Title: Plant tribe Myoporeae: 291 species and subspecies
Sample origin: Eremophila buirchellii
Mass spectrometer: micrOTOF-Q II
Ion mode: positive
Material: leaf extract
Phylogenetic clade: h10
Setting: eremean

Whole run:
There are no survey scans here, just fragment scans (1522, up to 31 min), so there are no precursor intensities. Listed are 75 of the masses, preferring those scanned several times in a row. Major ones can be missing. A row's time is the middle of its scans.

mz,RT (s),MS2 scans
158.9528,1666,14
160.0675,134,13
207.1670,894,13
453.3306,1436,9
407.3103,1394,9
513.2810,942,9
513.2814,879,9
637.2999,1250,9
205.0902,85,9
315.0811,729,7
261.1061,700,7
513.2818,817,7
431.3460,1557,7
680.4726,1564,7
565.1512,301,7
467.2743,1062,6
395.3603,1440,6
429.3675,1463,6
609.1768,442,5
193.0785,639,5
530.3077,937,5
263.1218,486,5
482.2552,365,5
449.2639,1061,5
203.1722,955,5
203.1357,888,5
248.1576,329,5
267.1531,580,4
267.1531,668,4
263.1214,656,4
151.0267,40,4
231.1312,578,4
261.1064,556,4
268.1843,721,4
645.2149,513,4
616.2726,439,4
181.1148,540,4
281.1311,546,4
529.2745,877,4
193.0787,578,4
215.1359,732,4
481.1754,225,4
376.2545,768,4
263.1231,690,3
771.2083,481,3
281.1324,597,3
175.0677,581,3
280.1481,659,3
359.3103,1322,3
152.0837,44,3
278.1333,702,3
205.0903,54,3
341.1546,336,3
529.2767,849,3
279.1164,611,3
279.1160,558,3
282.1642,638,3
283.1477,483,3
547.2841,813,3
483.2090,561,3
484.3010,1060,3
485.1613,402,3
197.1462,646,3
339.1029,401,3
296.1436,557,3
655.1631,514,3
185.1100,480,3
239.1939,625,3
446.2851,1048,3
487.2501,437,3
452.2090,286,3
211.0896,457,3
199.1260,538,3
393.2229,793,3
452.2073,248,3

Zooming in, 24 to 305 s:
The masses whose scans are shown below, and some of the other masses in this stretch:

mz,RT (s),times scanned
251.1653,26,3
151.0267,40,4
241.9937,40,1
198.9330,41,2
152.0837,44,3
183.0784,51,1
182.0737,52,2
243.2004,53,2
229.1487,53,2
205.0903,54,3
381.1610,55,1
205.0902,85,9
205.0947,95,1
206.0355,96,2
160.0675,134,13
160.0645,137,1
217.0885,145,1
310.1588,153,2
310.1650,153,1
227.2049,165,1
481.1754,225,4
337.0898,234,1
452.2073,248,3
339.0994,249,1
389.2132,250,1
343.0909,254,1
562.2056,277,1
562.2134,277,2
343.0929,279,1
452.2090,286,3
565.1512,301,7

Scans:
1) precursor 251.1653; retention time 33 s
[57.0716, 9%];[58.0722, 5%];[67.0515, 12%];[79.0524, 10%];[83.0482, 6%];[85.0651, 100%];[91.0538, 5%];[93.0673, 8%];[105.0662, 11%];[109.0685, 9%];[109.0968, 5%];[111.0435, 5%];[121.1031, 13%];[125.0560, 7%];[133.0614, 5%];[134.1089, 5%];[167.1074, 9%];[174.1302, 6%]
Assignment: Tentative composition C15H23O3+. Confidence 0.54.
Possible structures for C15H22O3 [M+H]+ (probability):
  Ipomoeamarone, CC(C)CC(=O)CC1(C)CCC(c2ccoc2)O1 (13%)
  2,7-dimethyl-8-(oxan-2-yloxy)bicyclo[4.2.0]oct-4-en-3-one, CC1C(=O)C=CC2C(C)C(OC3CCCCO3)C12 (4%)
  other (83%)
Assigned peaks:
  167.1074 = C10H15O2+ (C5H8O lost)
  111.0435 = C6H7O2+
  91.0538 = C7H7+
  85.0651 = C5H9O+
  83.0482 = C5H7O+
  79.0524 = C6H7+
  57.0716 = C4H9+

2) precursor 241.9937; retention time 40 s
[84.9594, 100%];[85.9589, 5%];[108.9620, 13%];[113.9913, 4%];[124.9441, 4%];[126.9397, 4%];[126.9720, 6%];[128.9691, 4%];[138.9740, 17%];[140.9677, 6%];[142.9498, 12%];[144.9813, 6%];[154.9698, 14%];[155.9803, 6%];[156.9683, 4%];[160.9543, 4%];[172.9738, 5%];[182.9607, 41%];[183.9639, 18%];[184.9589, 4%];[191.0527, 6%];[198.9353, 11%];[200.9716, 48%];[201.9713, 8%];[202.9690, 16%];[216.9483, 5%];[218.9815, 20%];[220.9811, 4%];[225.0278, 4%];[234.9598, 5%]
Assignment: Reads as inorganic or metal-containing ion. Confidence 0.80.

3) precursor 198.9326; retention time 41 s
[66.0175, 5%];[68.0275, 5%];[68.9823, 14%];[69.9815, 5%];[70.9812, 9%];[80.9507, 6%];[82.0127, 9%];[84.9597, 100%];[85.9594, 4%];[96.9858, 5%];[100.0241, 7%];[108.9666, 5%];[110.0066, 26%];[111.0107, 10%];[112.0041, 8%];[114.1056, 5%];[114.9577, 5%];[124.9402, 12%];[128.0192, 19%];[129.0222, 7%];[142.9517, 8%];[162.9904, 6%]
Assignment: Reads as inorganic or metal-containing ion. Confidence 0.80.

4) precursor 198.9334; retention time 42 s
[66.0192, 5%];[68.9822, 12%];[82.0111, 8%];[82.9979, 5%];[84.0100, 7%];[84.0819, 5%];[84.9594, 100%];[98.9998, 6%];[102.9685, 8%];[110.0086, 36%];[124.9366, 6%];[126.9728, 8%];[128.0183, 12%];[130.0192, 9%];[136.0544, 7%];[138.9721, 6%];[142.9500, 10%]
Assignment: Reads as inorganic or metal-containing ion. Confidence 0.80.

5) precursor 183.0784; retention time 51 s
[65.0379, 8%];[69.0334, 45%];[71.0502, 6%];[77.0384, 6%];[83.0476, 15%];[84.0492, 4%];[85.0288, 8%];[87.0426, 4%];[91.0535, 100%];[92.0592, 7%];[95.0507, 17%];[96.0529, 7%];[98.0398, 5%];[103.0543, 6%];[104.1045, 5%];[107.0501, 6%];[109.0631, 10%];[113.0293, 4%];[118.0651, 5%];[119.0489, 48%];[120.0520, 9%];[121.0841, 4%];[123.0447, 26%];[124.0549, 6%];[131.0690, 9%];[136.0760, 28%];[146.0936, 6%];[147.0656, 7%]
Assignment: Tentative composition C8H11N2O3+. Confidence 0.66.
Assigned peaks:
  123.0447 = C7H7O2+ (CH4N2O lost)
  109.0631 = C7H9O+ (CH2N2O2 lost)
  107.0501 = C7H7O+ (CH4N2O2 lost)
  95.0507 = C6H7O+ (C2H4N2O2 lost)
  91.0535 = C7H7+ (CH4N2O3 lost)
  87.0426 = C4H7O2+ (C4H4N2O lost)
  85.0288 = C4H5O2+ (C4H6N2O lost)
  83.0476 = C5H7O+
  77.0384 = C6H5+
  71.0502 = C4H7O+
  69.0334 = C4H5O+
  65.0379 = C5H5+

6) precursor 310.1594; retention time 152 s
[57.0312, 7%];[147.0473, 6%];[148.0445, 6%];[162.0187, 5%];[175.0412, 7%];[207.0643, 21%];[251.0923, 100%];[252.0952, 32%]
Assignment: [M]+ of C16H24NO5, probably Sinapine, COc1cc(C=CC(=O)OCC[N+](C)(C)C)cc(OC)c1O. Confidence 0.90.
Possible structures for C16H24NO5 [M]+ (probability):
  Sinapine, COc1cc(C=CC(=O)OCC[N+](C)(C)C)cc(OC)c1O (90%)
  other (10%)
Assigned peaks:
  251.0923 = C13H15O5+ (piece *CCOC(=O)C=Cc1cc(OC)c(O)c(OC)c1)
  207.0643 = C11H11O4+ (piece *C(=O)C=Cc1cc(OC)c(O)c(OC)c1)

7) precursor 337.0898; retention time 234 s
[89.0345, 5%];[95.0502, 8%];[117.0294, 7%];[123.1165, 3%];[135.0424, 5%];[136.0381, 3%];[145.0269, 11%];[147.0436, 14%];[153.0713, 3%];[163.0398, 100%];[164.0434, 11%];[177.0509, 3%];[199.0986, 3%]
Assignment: Ion C16H17O8+, likely [M+H]+ of C16H16O8; structure open. Confidence 0.79. Likely class: Cinnamic acids and derivatives.
Possible structures for C16H16O8 [M+H]+ (probability):
  Dactylifric acid, O=C(C=Cc1ccc(O)c(O)c1)OC1C=C(C(=O)O)CC(O)C1O (14%)
  3-Caffeoylquinic acid lactone, O=C(C=Cc1ccc(O)c(O)c1)OC1CC2(O)CC(OC2=O)C1O (9%)
  4-o-caffeoylshikimic acid, O=C(C=Cc1ccc(O)c(O)c1)OC1C(O)C=C(C(=O)O)CC1O (7%)
  O=C(C=Cc1ccc(O)c(O)c1)OC12CC(O)C(O)C(C1)OC2=O (5%)
  other (65%)
Assigned peaks:
  163.0398 = C9H7O3+
  147.0436 = C9H7O2+
  145.0269 = C9H5O2+
  135.0424 = C8H7O2+
  95.0502 = C6H7O+

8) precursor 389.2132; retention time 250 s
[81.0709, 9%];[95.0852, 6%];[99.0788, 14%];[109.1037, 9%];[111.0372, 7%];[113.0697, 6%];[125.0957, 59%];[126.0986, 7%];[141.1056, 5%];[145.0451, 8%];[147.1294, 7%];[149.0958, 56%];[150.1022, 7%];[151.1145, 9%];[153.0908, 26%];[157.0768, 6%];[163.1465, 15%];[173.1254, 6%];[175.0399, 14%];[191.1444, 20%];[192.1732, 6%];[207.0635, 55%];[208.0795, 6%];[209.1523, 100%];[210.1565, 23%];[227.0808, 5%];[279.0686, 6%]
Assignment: Tentative composition C19H33O8+. Confidence 0.78.
Assigned peaks:
  209.1523 = C13H21O2+
  207.0635 = C11H11O4+
  191.1444 = C13H19O+
  175.0399 = C10H7O3+
  163.1465 = C12H19+
  153.0908 = C9H13O2+
  149.0958 = C10H13O+
  125.0957 = C8H13O+
  99.0788 = C6H11O+
  95.0852 = C7H11+
  81.0709 = C6H9+

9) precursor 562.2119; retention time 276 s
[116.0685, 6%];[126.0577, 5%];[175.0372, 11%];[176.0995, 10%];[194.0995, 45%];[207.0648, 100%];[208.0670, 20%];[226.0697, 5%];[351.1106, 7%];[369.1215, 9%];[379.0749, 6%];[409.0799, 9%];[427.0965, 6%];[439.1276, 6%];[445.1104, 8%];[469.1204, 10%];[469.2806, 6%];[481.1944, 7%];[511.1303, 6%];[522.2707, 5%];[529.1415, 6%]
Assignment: Tentative composition C24H36NO14+. Confidence 0.73.
Assigned peaks:
  481.1944 = C20H33O13+ (C4H3NO lost)
  445.1104 = C22H21O10+
  369.1215 = C17H21O9+
  226.0697 = C10H12NO5+
  207.0648 = C11H11O4+
  175.0372 = C10H7O3+

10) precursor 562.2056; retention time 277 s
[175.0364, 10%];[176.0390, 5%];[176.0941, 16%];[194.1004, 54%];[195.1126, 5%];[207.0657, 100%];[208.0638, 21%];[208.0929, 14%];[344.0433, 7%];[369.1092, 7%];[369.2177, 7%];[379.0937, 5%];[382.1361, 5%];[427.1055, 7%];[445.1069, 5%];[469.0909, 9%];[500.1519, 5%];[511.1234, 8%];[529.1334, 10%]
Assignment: Tentative composition C24H36NO14+. A better scan would help confirm this. Confidence 0.72.
Assigned peaks:
  427.1055 = C15H23O14+
  382.1361 = C14H24NO11+
  344.0433 = C9H14NO13+
  207.0657 = C11H11O4+
  194.1004 = C7H16NO5+

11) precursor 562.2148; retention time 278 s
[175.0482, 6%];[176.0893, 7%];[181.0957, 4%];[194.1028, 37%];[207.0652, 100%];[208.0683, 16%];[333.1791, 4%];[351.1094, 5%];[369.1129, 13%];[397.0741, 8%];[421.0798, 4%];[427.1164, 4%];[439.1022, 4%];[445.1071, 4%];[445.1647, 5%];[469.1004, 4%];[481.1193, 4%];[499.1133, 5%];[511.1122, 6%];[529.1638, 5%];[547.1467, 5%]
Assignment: Tentative composition C24H36NO14+. A better scan would help confirm this. Confidence 0.72.
Assigned peaks:
  445.1647 = C20H29O11+
  207.0652 = C11H11O4+
  194.1028 = C7H16NO5+

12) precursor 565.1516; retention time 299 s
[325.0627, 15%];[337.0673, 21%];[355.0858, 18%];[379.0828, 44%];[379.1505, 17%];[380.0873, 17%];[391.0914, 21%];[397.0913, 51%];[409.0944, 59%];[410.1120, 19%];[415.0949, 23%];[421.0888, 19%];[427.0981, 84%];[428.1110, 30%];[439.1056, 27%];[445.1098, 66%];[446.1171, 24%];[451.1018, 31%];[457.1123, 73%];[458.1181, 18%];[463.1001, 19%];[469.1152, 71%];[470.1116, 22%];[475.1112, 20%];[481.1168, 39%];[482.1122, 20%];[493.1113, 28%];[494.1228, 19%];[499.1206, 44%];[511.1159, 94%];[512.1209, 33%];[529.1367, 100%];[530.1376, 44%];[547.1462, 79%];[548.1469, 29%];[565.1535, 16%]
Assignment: Likely Isoschaftoside, O=c1cc(-c2ccc(O)cc2)oc2c(C3OC(CO)C(O)C(O)C3O)c(O)c(C3OCC(O)C(O)C3O)c(O)c12 or a close isomer (C26H28O14, [M+H]+). A better scan would help confirm this. Confidence 0.88.
Possible structures for C26H28O14 [M+H]+ (probability):
  Isoschaftoside, O=c1cc(-c2ccc(O)cc2)oc2c(C3OC(CO)C(O)C(O)C3O)c(O)c(C3OCC(O)C(O)C3O)c(O)c12 (25%)
  Schaftoside, O=c1cc(-c2ccc(O)cc2)oc2c(C3OCC(O)C(O)C3O)c(O)c(C3OC(CO)C(O)C(O)C3O)c(O)c12 (22%)
  other (53%)
Assigned peaks:
  565.1535 = precursor
  547.1462 = C26H27O13+ (H2O lost)
  529.1367 = C26H25O12+ (2 H2O lost)
  499.1206 = C25H23O11+
  493.1113 = C26H21O10+
  481.1168 = C25H21O10+
  475.1112 = C19H23O14+ (C7H6 lost)
  469.1152 = C24H21O10+
  463.1001 = C25H19O9+
  457.1123 = C23H21O10+
  451.1018 = C24H19O9+
  445.1098 = C22H21O10+
  427.0981 = C22H19O9+
  421.0888 = C23H17O8+
  409.0944 = C15H21O13+
  397.0913 = C21H17O8+
  391.0914 = C15H19O12+
  379.1505 = C23H23O5+
  379.0828 = C14H19O12+
  355.0858 = C12H19O12+
  337.0673 = C19H13O6+

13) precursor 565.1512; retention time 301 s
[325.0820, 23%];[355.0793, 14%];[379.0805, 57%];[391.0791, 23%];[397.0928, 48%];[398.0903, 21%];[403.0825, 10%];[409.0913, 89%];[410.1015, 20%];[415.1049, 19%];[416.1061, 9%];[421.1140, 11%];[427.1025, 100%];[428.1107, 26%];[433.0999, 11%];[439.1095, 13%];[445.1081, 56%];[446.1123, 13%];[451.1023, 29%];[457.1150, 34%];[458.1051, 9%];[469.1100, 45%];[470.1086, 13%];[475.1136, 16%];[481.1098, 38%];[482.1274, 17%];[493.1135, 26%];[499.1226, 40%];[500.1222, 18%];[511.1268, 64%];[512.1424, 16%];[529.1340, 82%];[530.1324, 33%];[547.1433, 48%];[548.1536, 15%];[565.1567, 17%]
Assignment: Likely Isoschaftoside, O=c1cc(-c2ccc(O)cc2)oc2c(C3OC(CO)C(O)C(O)C3O)c(O)c(C3OCC(O)C(O)C3O)c(O)c12 or a close isomer (C26H28O14, [M+H]+). Confidence 0.88. Likely class: Flavonoids. A better scan would help confirm this.
Possible structures for C26H28O14 [M+H]+ (probability):
  Isoschaftoside, O=c1cc(-c2ccc(O)cc2)oc2c(C3OC(CO)C(O)C(O)C3O)c(O)c(C3OCC(O)C(O)C3O)c(O)c12 (25%)
  Schaftoside, O=c1cc(-c2ccc(O)cc2)oc2c(C3OCC(O)C(O)C3O)c(O)c(C3OC(CO)C(O)C(O)C3O)c(O)c12 (22%)
  other (53%)
Assigned peaks:
  565.1567 = precursor
  547.1433 = C26H27O13+ (H2O lost)
  529.1340 = C26H25O12+ (2 H2O lost)
  511.1268 = C26H23O11+ (3 H2O lost)
  499.1226 = C25H23O11+
  493.1135 = C26H21O10+
  481.1098 = C25H21O10+
  469.1100 = C24H21O10+
  457.1150 = C23H21O10+
  451.1023 = C24H19O9+
  445.1081 = C22H21O10+
  439.1095 = C16H23O14+
  433.0999 = C17H21O13+
  427.1025 = C22H19O9+
  421.1140 = C20H21O10+
  355.0793 = C19H15O7+

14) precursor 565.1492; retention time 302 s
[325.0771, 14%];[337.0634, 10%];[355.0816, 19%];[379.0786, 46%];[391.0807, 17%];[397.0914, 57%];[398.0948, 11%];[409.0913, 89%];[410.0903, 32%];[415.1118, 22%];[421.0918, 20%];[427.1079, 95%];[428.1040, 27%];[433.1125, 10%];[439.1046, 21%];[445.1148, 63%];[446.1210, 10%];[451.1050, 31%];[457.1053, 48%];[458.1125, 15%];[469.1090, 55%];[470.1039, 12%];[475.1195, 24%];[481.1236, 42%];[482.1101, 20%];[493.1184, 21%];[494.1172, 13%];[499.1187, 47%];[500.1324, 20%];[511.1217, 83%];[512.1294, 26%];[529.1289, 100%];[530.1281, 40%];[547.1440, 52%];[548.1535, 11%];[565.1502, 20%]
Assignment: Likely Isoschaftoside, O=c1cc(-c2ccc(O)cc2)oc2c(C3OC(CO)C(O)C(O)C3O)c(O)c(C3OCC(O)C(O)C3O)c(O)c12 or a close isomer (C26H28O14, [M+H]+). A better scan would help confirm this. Confidence 0.88.
Possible structures for C26H28O14 [M+H]+ (probability):
  Isoschaftoside, O=c1cc(-c2ccc(O)cc2)oc2c(C3OC(CO)C(O)C(O)C3O)c(O)c(C3OCC(O)C(O)C3O)c(O)c12 (25%)
  Schaftoside, O=c1cc(-c2ccc(O)cc2)oc2c(C3OCC(O)C(O)C3O)c(O)c(C3OC(CO)C(O)C(O)C3O)c(O)c12 (22%)
  other (53%)
Assigned peaks:
  565.1502 = precursor
  547.1440 = C26H27O13+ (H2O lost)
  529.1289 = C26H25O12+ (2 H2O lost)
  511.1217 = C26H23O11+ (3 H2O lost)
  499.1187 = C25H23O11+
  475.1195 = C23H23O11+ (C3H6O3 lost)
  469.1090 = C24H21O10+
  445.1148 = C22H21O10+
  433.1125 = C21H21O10+
  427.1079 = C15H23O14+
  421.0918 = C23H17O8+
  415.1118 = C14H23O14+
  397.0914 = C21H17O8+
  355.0816 = C19H15O7+
  337.0634 = C8H17O14+
  325.0771 = C11H17O11+

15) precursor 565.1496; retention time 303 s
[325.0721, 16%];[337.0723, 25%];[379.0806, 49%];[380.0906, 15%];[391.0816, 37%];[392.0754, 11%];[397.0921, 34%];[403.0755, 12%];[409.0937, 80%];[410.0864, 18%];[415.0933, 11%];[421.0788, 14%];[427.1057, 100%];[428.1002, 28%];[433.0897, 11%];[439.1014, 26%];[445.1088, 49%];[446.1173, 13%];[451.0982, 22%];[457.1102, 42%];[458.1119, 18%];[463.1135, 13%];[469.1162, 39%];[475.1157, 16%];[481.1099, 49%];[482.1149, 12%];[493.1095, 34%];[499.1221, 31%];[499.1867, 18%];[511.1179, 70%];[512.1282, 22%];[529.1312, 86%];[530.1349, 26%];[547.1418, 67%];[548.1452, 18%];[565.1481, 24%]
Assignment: Likely Isoschaftoside, O=c1cc(-c2ccc(O)cc2)oc2c(C3OC(CO)C(O)C(O)C3O)c(O)c(C3OCC(O)C(O)C3O)c(O)c12 or a close isomer (C26H28O14, [M+H]+). Confidence 0.87. Likely class: Flavonoids. A better scan would help confirm this.
Possible structures for C26H28O14 [M+H]+ (probability):
  Isoschaftoside, O=c1cc(-c2ccc(O)cc2)oc2c(C3OC(CO)C(O)C(O)C3O)c(O)c(C3OCC(O)C(O)C3O)c(O)c12 (25%)
  Schaftoside, O=c1cc(-c2ccc(O)cc2)oc2c(C3OCC(O)C(O)C3O)c(O)c(C3OC(CO)C(O)C(O)C3O)c(O)c12 (22%)
  other (53%)
Assigned peaks:
  565.1481 = precursor
  547.1418 = C26H27O13+ (H2O lost)
  529.1312 = C26H25O12+ (2 H2O lost)
  511.1179 = C26H23O11+ (3 H2O lost)
  499.1221 = C25H23O11+
  493.1095 = C26H21O10+
  481.1099 = C25H21O10+
  469.1162 = C24H21O10+
  457.1102 = C23H21O10+
  451.0982 = C24H19O9+
  445.1088 = C22H21O10+
  439.1014 = C23H19O9+
  433.0897 = C24H17O8+
  421.0788 = C19H17O11+
  409.0937 = C15H21O13+
  397.0921 = C21H17O8+
  325.0721 = C18H13O6+

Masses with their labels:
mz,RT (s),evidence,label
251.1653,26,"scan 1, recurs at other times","tentatively C15H23O3+ (perhaps background, or a peak's tail)"
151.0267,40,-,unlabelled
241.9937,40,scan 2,probably an inorganic or metal-containing ion
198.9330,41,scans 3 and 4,probably an inorganic or metal-containing ion
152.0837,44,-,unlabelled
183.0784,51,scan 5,tentatively C8H11N2O3+
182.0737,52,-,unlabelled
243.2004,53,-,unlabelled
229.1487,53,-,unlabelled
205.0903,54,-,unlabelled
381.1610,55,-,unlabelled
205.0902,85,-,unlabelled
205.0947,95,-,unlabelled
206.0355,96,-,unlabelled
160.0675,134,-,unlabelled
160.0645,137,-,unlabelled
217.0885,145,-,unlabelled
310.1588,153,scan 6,"likely Sinapine, C16H24NO5 [M]+"
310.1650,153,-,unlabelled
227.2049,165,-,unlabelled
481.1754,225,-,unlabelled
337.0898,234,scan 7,probably C16H16O8 [M+H]+
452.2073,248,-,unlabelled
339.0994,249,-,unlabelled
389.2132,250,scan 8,tentatively C19H33O8+
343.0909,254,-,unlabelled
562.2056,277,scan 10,tentatively C24H36NO14+
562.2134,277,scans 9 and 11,tentatively C24H36NO14+
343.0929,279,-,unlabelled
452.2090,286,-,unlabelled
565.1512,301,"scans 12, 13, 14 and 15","likely Isoschaftoside or an isomer, C26H28O14 [M+H]+"